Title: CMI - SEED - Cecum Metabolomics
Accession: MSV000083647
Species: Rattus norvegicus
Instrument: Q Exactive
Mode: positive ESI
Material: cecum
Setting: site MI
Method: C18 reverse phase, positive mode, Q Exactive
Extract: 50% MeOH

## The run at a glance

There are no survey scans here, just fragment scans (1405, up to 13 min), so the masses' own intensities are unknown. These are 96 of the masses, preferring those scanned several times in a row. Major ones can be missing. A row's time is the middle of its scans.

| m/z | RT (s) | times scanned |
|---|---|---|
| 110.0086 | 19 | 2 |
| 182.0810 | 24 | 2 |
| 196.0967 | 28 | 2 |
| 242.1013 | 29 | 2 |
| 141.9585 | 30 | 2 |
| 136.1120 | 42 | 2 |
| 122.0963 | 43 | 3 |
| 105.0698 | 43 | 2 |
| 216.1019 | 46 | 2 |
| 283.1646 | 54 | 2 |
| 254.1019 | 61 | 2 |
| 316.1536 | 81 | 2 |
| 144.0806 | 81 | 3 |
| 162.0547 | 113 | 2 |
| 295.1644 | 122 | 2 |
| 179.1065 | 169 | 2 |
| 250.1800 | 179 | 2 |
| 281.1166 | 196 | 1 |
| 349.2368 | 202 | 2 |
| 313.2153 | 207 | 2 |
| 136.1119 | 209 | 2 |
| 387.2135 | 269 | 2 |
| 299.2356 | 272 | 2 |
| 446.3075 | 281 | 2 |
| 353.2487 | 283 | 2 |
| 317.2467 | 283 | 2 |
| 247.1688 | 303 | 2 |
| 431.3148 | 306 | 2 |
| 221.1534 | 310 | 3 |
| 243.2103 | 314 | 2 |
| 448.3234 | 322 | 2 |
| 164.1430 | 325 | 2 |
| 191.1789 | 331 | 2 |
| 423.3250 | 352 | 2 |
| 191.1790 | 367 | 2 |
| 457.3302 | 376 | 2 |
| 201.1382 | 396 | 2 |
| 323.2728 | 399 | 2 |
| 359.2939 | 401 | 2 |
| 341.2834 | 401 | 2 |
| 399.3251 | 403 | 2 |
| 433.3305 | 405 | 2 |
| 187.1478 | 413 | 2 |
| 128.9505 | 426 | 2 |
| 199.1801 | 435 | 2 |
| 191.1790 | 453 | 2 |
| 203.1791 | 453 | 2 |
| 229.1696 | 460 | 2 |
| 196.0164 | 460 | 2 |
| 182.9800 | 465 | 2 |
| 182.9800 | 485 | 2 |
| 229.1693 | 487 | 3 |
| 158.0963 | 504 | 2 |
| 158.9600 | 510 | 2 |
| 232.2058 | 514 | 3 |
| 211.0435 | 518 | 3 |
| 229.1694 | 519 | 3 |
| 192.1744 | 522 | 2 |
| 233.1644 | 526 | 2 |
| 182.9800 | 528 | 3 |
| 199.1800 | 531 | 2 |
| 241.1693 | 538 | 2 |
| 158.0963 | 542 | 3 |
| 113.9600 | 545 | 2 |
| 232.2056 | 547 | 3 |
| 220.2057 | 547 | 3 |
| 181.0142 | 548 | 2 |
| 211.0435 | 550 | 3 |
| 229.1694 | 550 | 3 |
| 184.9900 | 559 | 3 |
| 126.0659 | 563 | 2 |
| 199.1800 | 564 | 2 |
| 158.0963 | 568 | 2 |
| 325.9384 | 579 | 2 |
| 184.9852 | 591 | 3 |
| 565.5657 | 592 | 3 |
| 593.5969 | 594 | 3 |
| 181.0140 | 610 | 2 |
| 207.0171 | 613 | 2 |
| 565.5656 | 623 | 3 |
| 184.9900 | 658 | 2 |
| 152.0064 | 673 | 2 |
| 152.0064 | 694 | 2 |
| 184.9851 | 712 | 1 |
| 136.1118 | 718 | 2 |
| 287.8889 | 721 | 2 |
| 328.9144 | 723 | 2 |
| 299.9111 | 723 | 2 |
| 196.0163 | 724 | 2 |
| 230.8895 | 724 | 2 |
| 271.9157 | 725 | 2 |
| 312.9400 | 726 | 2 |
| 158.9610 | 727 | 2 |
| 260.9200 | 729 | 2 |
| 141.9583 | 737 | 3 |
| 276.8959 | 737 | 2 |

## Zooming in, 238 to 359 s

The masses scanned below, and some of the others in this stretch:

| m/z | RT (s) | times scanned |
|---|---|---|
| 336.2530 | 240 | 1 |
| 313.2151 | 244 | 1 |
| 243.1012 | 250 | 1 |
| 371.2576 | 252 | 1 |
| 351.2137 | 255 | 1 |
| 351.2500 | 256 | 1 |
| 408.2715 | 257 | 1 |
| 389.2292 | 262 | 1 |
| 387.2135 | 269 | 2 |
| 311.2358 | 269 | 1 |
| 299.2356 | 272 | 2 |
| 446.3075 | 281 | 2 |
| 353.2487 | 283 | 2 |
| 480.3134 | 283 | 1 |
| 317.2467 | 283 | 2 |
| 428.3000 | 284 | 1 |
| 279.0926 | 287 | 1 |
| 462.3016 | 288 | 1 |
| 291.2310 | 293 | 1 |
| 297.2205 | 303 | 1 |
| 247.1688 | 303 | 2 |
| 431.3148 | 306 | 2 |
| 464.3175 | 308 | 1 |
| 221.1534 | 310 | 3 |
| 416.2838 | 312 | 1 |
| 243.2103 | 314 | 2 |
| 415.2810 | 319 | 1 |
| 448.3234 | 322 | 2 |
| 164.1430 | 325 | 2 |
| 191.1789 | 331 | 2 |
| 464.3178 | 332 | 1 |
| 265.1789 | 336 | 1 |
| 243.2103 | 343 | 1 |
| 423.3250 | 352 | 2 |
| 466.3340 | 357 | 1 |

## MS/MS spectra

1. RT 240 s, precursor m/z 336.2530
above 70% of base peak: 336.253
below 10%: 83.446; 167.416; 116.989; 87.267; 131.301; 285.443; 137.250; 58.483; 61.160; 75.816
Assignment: Best ion formula, uncertain: C20H34NO3+. This scan alone may not settle the call.

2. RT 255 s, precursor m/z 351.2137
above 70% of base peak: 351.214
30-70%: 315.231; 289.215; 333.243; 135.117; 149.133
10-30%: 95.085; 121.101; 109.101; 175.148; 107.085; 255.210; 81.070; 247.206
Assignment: Best ion formula, uncertain: C18H32NaO5+. The call may need more than this one scan. (p = 0.59).
Peaks: 351.214: precursor; 247.206: C17H27O+; 175.148: C13H19+; 149.133: C11H17+; 135.117: C10H15+; 121.101: C9H13+; 109.101: C8H13+; 107.085: C8H11+; 95.085: C7H11+; 81.070: C6H9+

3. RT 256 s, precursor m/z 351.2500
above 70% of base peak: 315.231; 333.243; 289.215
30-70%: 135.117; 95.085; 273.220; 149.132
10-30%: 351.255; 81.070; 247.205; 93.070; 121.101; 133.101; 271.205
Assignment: Best ion formula, uncertain: C21H35O4+. (p = 0.80).
Peaks: 351.255: precursor; 333.243: C21H33O3+ loss of H2O; 315.231: C21H31O2+ loss of 2 H2O; 289.215: C19H29O2+ loss of C2H6O2; 273.220: C19H29O+ loss of C2H6O3; 271.205: C19H27O+; 247.205: C17H27O+ loss of C4H8O3; 149.132: C11H17+; 135.117: C10H15+; 133.101: C10H13+; 121.101: C9H13+; 95.085: C7H11+; 93.070: C7H9+; 81.070: C6H9+

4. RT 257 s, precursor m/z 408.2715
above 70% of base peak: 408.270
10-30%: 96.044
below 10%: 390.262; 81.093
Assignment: Best ion formula, uncertain: C21H39NNaO5+. (p = 0.61).
Peaks: 408.270: precursor; 390.262: C21H37NNaO4+ loss of H2O; 96.044: C5H6NO+

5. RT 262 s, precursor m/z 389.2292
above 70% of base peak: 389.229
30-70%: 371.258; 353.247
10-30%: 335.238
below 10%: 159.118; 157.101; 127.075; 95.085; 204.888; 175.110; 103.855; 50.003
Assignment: Best ion formula, uncertain: C21H34NaO5+. This scan alone may not settle the call.

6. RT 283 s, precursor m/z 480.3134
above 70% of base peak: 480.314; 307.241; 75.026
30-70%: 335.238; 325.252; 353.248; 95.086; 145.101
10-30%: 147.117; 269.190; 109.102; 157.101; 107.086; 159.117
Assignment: Likely formula C27H45NO4S ([M+H]+, ion C27H46NO4S+). (p = 0.94). Class: Steroids and steroid derivatives.
Peaks: 480.314: precursor; 353.248: C24H33O2+; 325.252: C23H33O+; 269.190: C19H25O+; 159.117: C12H15+; 157.101: C12H13+; 147.117: C11H15+; 145.101: C11H13+; 109.102: C8H13+; 107.086: C8H11+; 95.086: C7H11+; 75.026: C3H7S+
Chance of each structure for C27H45NO4S [M+H]+: CSCCNC(=O)C=CC(C)C1CCC2C3C(O)C(O)C4CC(O)CCC4(C)C3CCC12C (in silico) (11%); CSCCNC(=O)CC=C(C)C1CCC2C3C(O)CC4CC(O)CCC4(C)C3CC(O)C12C (in silico) (4%); none of these (85%)

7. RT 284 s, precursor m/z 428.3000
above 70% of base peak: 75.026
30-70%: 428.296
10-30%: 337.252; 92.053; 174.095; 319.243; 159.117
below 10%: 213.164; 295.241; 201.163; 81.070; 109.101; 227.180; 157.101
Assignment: Fragments with one fitting formula: 159.117 C12H15+, 157.101 C12H13+, 109.101 C8H13+, 81.070 C6H9+. No formula scored well. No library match.

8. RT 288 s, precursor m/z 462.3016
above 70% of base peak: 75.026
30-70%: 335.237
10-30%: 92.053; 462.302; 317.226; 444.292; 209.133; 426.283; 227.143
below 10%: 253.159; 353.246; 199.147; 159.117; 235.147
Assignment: Tentatively CSCCNC(=O)CCC(C)C1CCC2C3C(=O)CC4CC(O)CCC4(C)C3CC(O)C12C (C27H45NO4S, [M+H-H2O]+). (p = 0.58).
Peaks: 462.302: precursor; 444.292: C27H42NO2S+ loss of H2O; 426.283: C27H40NOS+ loss of 2 H2O; 353.246: C24H33O2+; 335.237: C24H31O+; 317.226: C24H29+; 253.159: C18H21O+; 227.143: C16H19O+; 209.133: C16H17+; 199.147: C15H19+; 92.053: C3H10NS+; 75.026: C3H7S+
Chance of each structure for C27H45NO4S [M+H-H2O]+: CSCCNC(=O)CCC(C)C1CCC2C3C(=O)CC4CC(O)CCC4(C)C3CC(O)C12C (58%); none of these (42%)

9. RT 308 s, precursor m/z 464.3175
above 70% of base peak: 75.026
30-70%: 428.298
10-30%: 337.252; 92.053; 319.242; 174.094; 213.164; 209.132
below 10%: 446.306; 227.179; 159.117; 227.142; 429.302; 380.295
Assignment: Tentatively CSCCNC(=O)CCC(C)C1CCC2C3C(O)CC4CC(O)CCC4(C)C3CC(O)C12C (C27H47NO4S, [M+H-H2O]+). (p = 0.57). Class: Steroids and steroid derivatives.
Peaks: 428.298: C27H42NOS+ loss of 2 H2O; 337.252: C24H33O+; 319.242: C24H31+; 227.179: C17H23+; 227.142: C16H19O+; 213.164: C16H21+; 209.132: C16H17+; 174.094: C8H16NOS+; 159.117: C12H15+; 92.053: C3H10NS+; 75.026: C3H7S+
Chance of each structure for C27H47NO4S [M+H-H2O]+: CSCCNC(=O)CCC(C)C1CCC2C3C(O)CC4CC(O)CCC4(C)C3CC(O)C12C (57%); CSCCNC(=O)CCC(C)C1CCC2C3C(O)C(O)C4CC(O)CCC4(C)C3CCC12C (9%); none of these (34%)

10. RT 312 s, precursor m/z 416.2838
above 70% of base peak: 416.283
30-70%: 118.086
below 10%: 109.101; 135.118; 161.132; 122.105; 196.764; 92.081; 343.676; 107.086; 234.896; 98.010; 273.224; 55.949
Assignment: Fragments with one fitting formula: 161.132 C12H17+, 118.086 C5H12NO2+, 109.101 C8H13+, 107.086 C8H11+. No formula scored well. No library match.

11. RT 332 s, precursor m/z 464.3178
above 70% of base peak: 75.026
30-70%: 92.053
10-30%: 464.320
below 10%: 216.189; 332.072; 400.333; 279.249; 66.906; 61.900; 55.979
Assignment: Likely formula C27H45NO3S ([M+H]+, ion C27H46NO3S+). (p = 0.88). Class: Steroids and steroid derivatives. This scan alone may not settle the call.
Peaks: 464.320: precursor; 92.053: C3H10NS+; 75.026: C3H7S+
Chance of each structure for C27H45NO3S [M+H]+: CSCCNC(=O)CCC(C)C1CCC2C3C(=O)CC4CC(O)CCC4(C)C3CCC12C (in silico) (12%); none of these (88%)

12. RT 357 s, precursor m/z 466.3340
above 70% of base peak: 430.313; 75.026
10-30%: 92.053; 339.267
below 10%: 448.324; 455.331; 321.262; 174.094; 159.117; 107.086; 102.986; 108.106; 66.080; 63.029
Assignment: [M+H]+ of C27H47NO3S; a weak lead is CSCCNC(=O)CCC(C)C1CCC2C3CCC4CC(O)CCC4(C)C3CC(O)C12C or something close to it. (p = 0.52). Class: Steroids and steroid derivatives.
Peaks: 448.324: C27H46NO2S+ loss of H2O; 430.313: C27H44NOS+ loss of 2 H2O; 339.267: C24H35O+; 321.262: C21H37S+ loss of C6H11NO3; 174.094: C8H16NOS+; 159.117: C12H15+; 107.086: C8H11+; 92.053: C3H10NS+; 75.026: C3H7S+
Chance of each structure for C27H47NO3S [M+H]+: CSCCNC(=O)CCC(C)C1CCC2C3CCC4CC(O)CCC4(C)C3CC(O)C12C (43%); CSCCNC(=O)CCC(C)C1CCC2C3C(O)CC4CC(O)CCC4(C)C3CCC12C (19%); none of these (38%)

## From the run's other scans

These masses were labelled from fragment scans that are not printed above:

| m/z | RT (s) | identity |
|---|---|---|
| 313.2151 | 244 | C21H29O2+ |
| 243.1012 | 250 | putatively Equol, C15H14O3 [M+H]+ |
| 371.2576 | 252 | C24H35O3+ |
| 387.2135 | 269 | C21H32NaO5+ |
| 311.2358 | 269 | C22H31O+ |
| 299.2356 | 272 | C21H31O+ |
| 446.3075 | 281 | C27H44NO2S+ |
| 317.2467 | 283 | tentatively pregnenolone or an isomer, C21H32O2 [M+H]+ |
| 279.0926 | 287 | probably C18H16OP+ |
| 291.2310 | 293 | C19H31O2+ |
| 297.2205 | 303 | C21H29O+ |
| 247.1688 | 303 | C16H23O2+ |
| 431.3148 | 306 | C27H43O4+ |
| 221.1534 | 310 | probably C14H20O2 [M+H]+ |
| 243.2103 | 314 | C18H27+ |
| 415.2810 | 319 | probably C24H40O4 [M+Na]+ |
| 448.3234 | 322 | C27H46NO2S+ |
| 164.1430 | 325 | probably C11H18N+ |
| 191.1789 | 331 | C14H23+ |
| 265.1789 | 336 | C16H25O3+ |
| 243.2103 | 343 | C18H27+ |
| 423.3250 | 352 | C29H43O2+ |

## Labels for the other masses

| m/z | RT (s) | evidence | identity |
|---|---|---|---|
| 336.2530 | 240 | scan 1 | tentatively C20H34NO3+ |
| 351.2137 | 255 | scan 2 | tentatively C18H32NaO5+ |
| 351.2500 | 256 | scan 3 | tentatively C21H35O4+ |
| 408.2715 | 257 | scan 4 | tentatively C21H39NNaO5+ |
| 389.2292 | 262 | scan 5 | tentatively C21H34NaO5+ |
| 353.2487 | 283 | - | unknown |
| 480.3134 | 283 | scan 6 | probably C27H45NO4S [M+H]+ |
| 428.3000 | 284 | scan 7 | unknown |
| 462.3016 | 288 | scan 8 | tentatively CSCCNC(=O)CCC(C)C1CCC2C3C(=O)CC4CC(O)CCC4(C)C3CC(O)C12C, C27H45NO4S [M+H-H2O]+ |
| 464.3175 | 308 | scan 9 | tentatively CSCCNC(=O)CCC(C)C1CCC2C3C(O)CC4CC(O)CCC4(C)C3CC(O)C12C, C27H47NO4S [M+H-H2O]+ |
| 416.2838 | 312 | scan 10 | unknown |
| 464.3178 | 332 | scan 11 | probably C27H45NO3S [M+H]+ |
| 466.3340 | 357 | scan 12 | tentatively CSCCNC(=O)CCC(C)C1CCC2C3CCC4CC(O)CCC4(C)C3CC(O)C12C or an isomer, C27H47NO3S [M+H]+ |